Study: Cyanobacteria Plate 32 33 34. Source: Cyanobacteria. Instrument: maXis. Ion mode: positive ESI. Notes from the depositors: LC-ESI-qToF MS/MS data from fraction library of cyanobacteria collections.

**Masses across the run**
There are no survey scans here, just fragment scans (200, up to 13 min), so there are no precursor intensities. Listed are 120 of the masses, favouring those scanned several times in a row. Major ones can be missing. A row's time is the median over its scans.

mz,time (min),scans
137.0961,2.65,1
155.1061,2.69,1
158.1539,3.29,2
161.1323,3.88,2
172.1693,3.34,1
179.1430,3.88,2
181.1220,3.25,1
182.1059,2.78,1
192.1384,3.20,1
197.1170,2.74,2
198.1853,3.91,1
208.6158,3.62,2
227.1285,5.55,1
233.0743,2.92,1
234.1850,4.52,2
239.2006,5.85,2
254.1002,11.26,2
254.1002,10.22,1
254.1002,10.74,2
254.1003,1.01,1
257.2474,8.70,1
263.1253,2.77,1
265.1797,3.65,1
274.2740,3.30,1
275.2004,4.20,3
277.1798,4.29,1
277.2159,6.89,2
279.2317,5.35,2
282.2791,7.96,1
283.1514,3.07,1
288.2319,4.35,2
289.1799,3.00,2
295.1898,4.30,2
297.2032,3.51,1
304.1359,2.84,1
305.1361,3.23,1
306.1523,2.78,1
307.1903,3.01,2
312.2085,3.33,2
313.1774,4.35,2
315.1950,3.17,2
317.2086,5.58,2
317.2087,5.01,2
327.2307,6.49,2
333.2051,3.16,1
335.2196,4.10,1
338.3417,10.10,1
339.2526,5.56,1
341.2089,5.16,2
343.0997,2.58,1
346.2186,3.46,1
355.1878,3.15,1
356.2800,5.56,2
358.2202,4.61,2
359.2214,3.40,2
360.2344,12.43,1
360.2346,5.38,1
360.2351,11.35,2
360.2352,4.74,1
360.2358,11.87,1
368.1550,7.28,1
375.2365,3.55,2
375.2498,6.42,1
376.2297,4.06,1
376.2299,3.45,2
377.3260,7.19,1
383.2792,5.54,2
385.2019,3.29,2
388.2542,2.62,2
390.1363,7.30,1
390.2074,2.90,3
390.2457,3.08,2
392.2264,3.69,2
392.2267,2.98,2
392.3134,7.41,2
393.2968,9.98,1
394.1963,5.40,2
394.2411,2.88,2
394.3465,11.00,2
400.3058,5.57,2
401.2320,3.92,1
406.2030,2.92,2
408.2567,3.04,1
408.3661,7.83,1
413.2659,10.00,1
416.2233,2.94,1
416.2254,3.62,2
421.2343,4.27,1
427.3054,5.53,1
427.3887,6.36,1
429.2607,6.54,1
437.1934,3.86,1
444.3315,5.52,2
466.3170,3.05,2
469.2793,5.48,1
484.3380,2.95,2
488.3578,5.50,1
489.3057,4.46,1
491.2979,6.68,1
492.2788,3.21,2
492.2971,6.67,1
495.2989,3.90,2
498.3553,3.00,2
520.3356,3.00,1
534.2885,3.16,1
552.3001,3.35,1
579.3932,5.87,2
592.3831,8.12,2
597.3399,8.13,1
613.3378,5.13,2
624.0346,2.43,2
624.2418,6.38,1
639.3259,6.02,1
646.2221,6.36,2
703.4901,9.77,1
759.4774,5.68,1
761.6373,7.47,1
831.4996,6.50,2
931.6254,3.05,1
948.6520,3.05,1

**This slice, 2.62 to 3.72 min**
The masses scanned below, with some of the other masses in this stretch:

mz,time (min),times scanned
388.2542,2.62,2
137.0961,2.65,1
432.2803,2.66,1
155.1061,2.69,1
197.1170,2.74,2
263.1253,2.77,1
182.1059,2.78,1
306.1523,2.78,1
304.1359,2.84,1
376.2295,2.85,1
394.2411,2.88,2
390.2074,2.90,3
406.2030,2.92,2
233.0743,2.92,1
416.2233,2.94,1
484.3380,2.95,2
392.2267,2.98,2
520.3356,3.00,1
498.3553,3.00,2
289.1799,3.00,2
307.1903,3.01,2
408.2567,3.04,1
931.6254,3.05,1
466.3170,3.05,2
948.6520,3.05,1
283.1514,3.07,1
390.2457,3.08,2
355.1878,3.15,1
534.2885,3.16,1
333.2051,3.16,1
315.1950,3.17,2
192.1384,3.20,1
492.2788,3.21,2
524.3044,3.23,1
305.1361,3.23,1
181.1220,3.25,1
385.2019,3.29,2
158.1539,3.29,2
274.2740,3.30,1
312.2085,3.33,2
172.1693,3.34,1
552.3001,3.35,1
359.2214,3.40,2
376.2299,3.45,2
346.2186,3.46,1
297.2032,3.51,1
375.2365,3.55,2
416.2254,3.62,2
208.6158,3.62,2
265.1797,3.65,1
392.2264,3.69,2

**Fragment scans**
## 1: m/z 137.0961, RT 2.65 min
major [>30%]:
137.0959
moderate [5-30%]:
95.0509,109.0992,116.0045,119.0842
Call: Neutral losses: H2O to 119.0842. Composition C9H13O+; not identified further. This ion alone may not settle the call.

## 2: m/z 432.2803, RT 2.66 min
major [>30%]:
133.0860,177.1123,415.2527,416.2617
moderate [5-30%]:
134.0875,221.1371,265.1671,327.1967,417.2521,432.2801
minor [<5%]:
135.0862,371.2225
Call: Neutral losses: NH3 to 415.2527. Likely Nonaethylene glycol, OCCOCCOCCOCCOCCOCCOCCOCCOCCO (C18H38O10, [M+NH4]+). Likely class: Organooxygen compounds.
Ranked candidates for C18H38O10 [M+NH4]+:
- 0.86 Nonaethylene glycol, OCCOCCOCCOCCOCCOCCOCCOCCOCCO
- 0.14 something else

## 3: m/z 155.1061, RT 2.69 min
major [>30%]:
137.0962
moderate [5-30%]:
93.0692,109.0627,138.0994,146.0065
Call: Neutral losses: H2O to 137.0962. Peaks explained: 137.0962 C9H13O+, 93.0692 C7H9+. Likely formula C9H14O2 ([M+H]+, ion C9H15O2+).
Ranked candidates for C9H14O2 [M+H]+:
- 0.08 Levodione, CC1CC(=O)CC(C)(C)C1=O
- 0.03 3-prop-1-en-2-ylcyclohex-3-ene-1,2-diol, C=C(C)C1=CCCC(O)C1O
- 0.89 something else

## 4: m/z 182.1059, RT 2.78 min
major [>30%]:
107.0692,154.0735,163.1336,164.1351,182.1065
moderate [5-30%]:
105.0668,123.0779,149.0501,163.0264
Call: Neutral losses: C2H4 to 154.0735. Formula: undetermined. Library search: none.

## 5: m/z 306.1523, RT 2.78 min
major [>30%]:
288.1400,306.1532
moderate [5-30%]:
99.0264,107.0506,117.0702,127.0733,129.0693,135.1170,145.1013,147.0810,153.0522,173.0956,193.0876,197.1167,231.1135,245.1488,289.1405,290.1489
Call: Neutral losses: H2O to 288.1400. Likely formula C17H23NO2S ([M+H]+, ion C17H24NO2S+). A better scan would help confirm this.

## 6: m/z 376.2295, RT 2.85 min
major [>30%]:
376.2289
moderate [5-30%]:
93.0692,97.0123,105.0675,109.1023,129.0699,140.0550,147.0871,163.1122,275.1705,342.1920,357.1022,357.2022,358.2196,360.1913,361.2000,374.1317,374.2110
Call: Neutral losses: H2O to 358.2196. By mass alone: 163.1122 C11H15O+, 129.0699 C10H9+, 93.0692 C7H9+. Formula: undetermined. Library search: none.

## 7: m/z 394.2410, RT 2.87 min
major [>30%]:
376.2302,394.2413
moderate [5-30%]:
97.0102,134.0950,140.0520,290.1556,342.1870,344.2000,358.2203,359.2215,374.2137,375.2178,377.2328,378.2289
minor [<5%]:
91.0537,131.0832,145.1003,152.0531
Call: Neutral losses: H2O to 376.2302, 2 H2O to 358.2203. Ion formula probably C22H36NO3S+. A better scan would help confirm this.

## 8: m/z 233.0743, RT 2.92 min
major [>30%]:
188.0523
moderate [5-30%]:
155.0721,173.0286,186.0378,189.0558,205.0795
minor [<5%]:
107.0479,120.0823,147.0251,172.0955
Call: Neutral losses: CH3NO to 188.0523. Peaks explained: 205.0795 C11H13N2S+, 188.0523 C11H10NS+, 186.0378 C11H8NS+. Tentatively N-[2-phenyl-1-(1,3-thiazol-2-yl)ethyl]formamide, O=CNC(Cc1ccccc1)c1nccs1 (C12H12N2OS, [M+H]+). Likely class: Benzene and substituted derivatives.
Ranked candidates for C12H12N2OS [M+H]+:
- 0.63 N-[2-phenyl-1-(1,3-thiazol-2-yl)ethyl]formamide, O=CNC(Cc1ccccc1)c1nccs1
- 0.37 something else

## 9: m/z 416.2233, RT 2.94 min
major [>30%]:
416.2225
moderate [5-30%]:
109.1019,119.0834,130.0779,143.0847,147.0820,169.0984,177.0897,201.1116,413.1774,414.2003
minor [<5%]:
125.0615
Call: Ion formula probably C22H35NNaO3S+. This ion alone may not settle the call.

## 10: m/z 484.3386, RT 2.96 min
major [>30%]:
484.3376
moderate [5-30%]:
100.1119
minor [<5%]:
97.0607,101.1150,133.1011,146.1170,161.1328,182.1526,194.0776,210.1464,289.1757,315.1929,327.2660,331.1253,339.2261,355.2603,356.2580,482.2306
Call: By mass alone: 161.1328 C12H17+, 133.1011 C10H13+, 100.1119 C6H14N+. Ranked ion formulas (unconfirmed): C25H46N3O6+, score 0.12. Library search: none.

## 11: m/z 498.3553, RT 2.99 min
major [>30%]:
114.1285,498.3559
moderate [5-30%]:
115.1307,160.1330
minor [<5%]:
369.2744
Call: By mass alone: 114.1285 C7H16N+. Ranked ion formulas (unconfirmed): C26H48N3O6+, score 0.11. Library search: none.

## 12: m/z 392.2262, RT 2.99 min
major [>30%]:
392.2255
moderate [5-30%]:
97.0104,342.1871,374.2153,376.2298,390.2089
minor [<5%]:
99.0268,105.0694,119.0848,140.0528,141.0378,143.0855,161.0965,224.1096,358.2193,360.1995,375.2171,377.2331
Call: Neutral losses: H2O to 374.2153, CH4O to 360.1995. Assigned product ions: 374.2153 C22H32NO2S+, 342.1871 C21H28NOS+. Ion formula probably C22H34NO3S+.

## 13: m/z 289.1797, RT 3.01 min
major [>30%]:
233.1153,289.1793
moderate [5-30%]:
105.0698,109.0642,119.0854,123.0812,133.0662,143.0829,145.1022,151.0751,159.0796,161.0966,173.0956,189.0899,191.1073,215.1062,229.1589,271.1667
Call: Neutral losses: C2H4O2 to 229.1589. Peaks explained: 215.1062 C14H15O2+, 173.0956 C12H13O+, 109.0642 C7H9O+, 105.0698 C8H9+. Composition C18H25O3+; not identified further.

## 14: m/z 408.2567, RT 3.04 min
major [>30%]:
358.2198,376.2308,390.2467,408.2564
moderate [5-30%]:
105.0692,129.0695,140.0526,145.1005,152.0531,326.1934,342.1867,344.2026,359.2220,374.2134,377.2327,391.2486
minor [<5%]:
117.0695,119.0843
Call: Neutral losses: H2O to 390.2467, CH4O to 376.2308. Ranked ion formulas (unconfirmed): C23H38NO3S+, score 0.83. If C23H38NO3S+: fragment formulas: 376.2308 C22H34NO2S+, 358.2198 C22H32NOS+. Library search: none.

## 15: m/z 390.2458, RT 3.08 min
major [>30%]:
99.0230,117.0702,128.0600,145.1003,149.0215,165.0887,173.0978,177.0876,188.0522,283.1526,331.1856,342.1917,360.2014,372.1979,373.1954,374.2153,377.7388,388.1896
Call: Ion formula probably C23H36NO2S+. A better scan would help confirm this.

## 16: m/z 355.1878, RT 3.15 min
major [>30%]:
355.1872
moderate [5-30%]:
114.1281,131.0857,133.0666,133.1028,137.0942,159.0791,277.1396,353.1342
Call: Neutral losses: C6H6 to 277.1396. Ion formula probably C20H28NaO4+. A better scan would help confirm this.

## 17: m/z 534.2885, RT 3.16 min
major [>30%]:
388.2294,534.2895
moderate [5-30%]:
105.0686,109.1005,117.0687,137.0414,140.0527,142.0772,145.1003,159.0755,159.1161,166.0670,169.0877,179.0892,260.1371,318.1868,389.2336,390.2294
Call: Neutral losses: C6H10O4 to 388.2294. By mass alone: 159.1161 C12H15+, 109.1005 C8H13+. Formula: undetermined. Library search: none.

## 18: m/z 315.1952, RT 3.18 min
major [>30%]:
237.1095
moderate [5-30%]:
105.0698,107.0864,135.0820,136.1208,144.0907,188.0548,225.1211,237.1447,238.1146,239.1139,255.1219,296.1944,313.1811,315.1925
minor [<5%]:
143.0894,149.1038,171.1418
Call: Composition C20H27O3+; not identified further. A better scan would help confirm this. Some main peaks are unassigned, so the spectrum may be mixed.

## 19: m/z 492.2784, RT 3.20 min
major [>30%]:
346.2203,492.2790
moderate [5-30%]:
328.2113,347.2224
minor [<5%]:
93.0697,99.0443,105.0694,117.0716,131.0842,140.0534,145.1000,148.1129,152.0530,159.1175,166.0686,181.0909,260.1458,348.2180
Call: Neutral losses: C6H10O4 to 346.2203. Fragments: 346.2203 C21H32NOS+, 260.1458 C16H22NS+, 166.0686 C9H12NS+, 152.0530 C8H10NS+, 145.1000 C11H13+, 140.0534 C7H10NS+. Ion formula probably C27H42NO5S+.

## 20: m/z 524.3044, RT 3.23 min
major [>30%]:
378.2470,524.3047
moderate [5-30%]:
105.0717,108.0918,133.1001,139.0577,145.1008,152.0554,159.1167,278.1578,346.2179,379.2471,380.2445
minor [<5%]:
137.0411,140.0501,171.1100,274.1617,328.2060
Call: Neutral losses: C6H10O4 to 378.2470. Assigned product ions: 378.2470 C22H36NO2S+, 346.2179 C21H32NOS+, 145.1008 C11H13+, 133.1001 C10H13+. Ion formula probably C28H46NO6S+.

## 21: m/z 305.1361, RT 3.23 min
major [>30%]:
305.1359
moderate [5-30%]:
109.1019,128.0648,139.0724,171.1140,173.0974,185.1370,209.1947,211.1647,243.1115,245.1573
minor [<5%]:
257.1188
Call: Peaks explained: 139.0724 C6H12NaO2+, 109.1019 C8H13+. Likely formula C15H22O5 ([M+Na]+, ion C15H22NaO5+).

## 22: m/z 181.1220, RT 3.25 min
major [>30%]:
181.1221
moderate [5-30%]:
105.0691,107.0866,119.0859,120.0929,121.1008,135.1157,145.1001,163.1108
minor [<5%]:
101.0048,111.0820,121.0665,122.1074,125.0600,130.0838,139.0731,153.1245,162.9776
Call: Neutral losses: H2O to 163.1108, 2 H2O to 145.1001, CH2O2 to 135.1157, C2H4O2 to 121.1008. Fragment formulas: 163.1108 C11H15O+, 135.1157 C10H15+. Likely Dihydroactinidiolide, CC1(C)CCCC2(C)OC(=O)C=C12 (C11H16O2, [M+H]+). Likely class: Benzofurans.
Ranked candidates for C11H16O2 [M+H]+:
- 0.80 Dihydroactinidiolide, CC1(C)CCCC2(C)OC(=O)C=C12
- 0.20 something else

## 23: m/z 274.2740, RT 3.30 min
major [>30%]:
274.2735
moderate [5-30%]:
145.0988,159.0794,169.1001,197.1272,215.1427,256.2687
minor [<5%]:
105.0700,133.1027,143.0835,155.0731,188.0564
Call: Composition C16H36NO2+; not identified further. A better scan would help confirm this.

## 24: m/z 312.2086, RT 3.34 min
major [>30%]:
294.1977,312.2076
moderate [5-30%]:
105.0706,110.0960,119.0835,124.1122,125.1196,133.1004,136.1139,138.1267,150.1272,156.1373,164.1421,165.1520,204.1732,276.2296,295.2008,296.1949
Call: Neutral losses: H2O to 294.1977. Peaks explained: 294.1977 C18H29ClN+, 164.1421 C11H18N+, 150.1272 C10H16N+, 133.1004 C10H13+, 110.0960 C7H12N+, 105.0706 C8H9+. Ion formula probably C18H31ClNO+.

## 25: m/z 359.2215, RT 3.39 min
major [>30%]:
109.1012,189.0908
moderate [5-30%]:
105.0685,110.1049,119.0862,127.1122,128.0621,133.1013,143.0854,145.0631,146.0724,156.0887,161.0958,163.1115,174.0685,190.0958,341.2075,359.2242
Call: Fragments: 189.0908 C12H13O2+, 109.1012 C8H13+. Likely formula C22H30O4 ([M+H]+, ion C22H31O4+).
Ranked candidates for C22H30O4 [M+H]+:
- 0.11 CC(C=CC=C(C)C(=O)CC12OC1(C)CC(O)CC2(C)C)=CC=CC=O (in silico)
- 0.89 something else

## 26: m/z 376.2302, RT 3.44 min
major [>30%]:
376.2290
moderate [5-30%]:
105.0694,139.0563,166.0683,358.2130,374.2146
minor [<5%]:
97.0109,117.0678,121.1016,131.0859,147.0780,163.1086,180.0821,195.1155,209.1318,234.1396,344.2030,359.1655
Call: Neutral losses: CH4O to 344.2030. Ion formula probably C22H34NO2S+. A better scan would help confirm this.

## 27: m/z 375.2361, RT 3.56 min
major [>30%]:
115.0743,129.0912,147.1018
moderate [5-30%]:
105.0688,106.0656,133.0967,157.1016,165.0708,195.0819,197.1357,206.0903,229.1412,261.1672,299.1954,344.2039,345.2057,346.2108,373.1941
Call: By mass alone: 157.1016 C12H13+, 133.0967 C5H13N2O2+, 106.0656 C7H8N+. Formula: undetermined. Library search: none.

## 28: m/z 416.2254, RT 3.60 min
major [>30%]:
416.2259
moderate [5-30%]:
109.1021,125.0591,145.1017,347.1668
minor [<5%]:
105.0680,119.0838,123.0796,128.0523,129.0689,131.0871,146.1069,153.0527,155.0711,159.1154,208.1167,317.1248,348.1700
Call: Peaks explained: 347.1668 C20H27O3S+, 145.1017 C11H13+, 125.0591 C7H9O2+, 109.1021 C8H13+. Ion formula probably C24H34NO3S+.
Ranked candidates for C24H33NO3S [M+H]+:
- 0.43 CC(=O)OC1CCC2(C)C(=CCC3C2CCC2(C)C3CC(N=C=S)C2C(C)=O)C1
- 0.06 CC(=O)C1CCC2C3CC=C4CC(OC(=O)CSC#N)CCC4(C)C3CCC12C
- 0.51 something else

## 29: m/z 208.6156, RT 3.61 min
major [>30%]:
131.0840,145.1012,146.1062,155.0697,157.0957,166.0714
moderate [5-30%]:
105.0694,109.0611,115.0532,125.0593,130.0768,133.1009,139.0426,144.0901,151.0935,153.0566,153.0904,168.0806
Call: Formula: undetermined. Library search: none.

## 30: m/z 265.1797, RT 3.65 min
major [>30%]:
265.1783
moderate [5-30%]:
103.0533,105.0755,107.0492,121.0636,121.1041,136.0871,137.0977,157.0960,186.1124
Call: Peaks explained: 107.0492 C7H7O+, 103.0533 C8H7+. Ion formula probably C16H25O3+.

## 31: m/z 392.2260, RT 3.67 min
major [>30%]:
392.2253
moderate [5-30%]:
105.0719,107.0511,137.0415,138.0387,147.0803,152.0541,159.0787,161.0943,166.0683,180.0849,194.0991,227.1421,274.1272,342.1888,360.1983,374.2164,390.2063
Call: Neutral losses: H2O to 374.2164, CH4O to 360.1983. Fragments: 374.2164 C22H32NO2S+, 166.0683 C9H12NS+. Ion formula probably C22H34NO3S+.

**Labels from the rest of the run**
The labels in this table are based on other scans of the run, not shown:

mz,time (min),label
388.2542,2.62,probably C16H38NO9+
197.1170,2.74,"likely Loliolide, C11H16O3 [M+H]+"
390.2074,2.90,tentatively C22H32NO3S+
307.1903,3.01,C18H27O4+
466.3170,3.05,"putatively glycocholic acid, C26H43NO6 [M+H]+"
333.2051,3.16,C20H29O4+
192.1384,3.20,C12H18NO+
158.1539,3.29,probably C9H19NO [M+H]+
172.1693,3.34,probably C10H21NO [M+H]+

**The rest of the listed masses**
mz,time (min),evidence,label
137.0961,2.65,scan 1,probably C9H13O+
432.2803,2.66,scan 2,"likely Nonaethylene glycol, C18H38O10 [M+NH4]+, usually a lab contaminant"
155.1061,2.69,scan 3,probably C9H14O2 [M+H]+
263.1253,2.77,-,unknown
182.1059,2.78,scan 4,unknown
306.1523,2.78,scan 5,probably C17H23NO2S [M+H]+
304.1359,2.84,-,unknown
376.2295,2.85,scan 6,unknown
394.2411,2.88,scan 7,tentatively C22H36NO3S+
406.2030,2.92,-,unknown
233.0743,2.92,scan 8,"tentatively N-[2-phenyl-1-(1,3-thiazol-2-yl)ethyl]formamide, C12H12N2OS [M+H]+"
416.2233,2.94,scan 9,tentatively C22H35NNaO3S+
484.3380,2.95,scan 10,unknown
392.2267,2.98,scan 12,tentatively C22H34NO3S+
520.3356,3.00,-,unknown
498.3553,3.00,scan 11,unknown
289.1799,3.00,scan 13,C18H25O3+
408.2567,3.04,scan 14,unknown
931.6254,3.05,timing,probably [2M+H]+ of the molecule that gives 466.3170 (putatively glycocholic acid)
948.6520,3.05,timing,probably [2M+NH4]+ of the molecule that gives 466.3170 (putatively glycocholic acid)
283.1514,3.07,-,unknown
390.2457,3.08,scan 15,tentatively C23H36NO2S+
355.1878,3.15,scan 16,tentatively C20H28NaO4+
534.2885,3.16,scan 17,unknown
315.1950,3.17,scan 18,probably C20H27O3+ (the spectrum may be mixed)
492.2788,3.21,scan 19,tentatively C27H42NO5S+
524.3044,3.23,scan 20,tentatively C28H46NO6S+
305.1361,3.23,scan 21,probably C15H22O5 [M+Na]+
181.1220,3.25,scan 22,"likely Dihydroactinidiolide, C11H16O2 [M+H]+"
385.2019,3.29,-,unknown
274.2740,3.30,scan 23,probably C16H36NO2+
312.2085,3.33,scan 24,tentatively C18H31ClNO+
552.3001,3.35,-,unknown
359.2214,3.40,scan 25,probably C22H30O4 [M+H]+
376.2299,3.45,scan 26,tentatively C22H34NO2S+
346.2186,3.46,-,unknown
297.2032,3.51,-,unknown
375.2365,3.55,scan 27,unknown
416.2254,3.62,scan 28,tentatively C24H34NO3S+
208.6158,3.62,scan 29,unknown
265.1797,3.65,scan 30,tentatively C16H25O3+
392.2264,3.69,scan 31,tentatively C22H34NO3S+

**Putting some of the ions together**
- At 3.05 min, 3 masses probably come from one molecule, putatively glycocholic acid (C26H43NO6): 466.3170 [M+H]+, 931.6254 [2M+H]+ and 948.6520 [2M+NH4]+.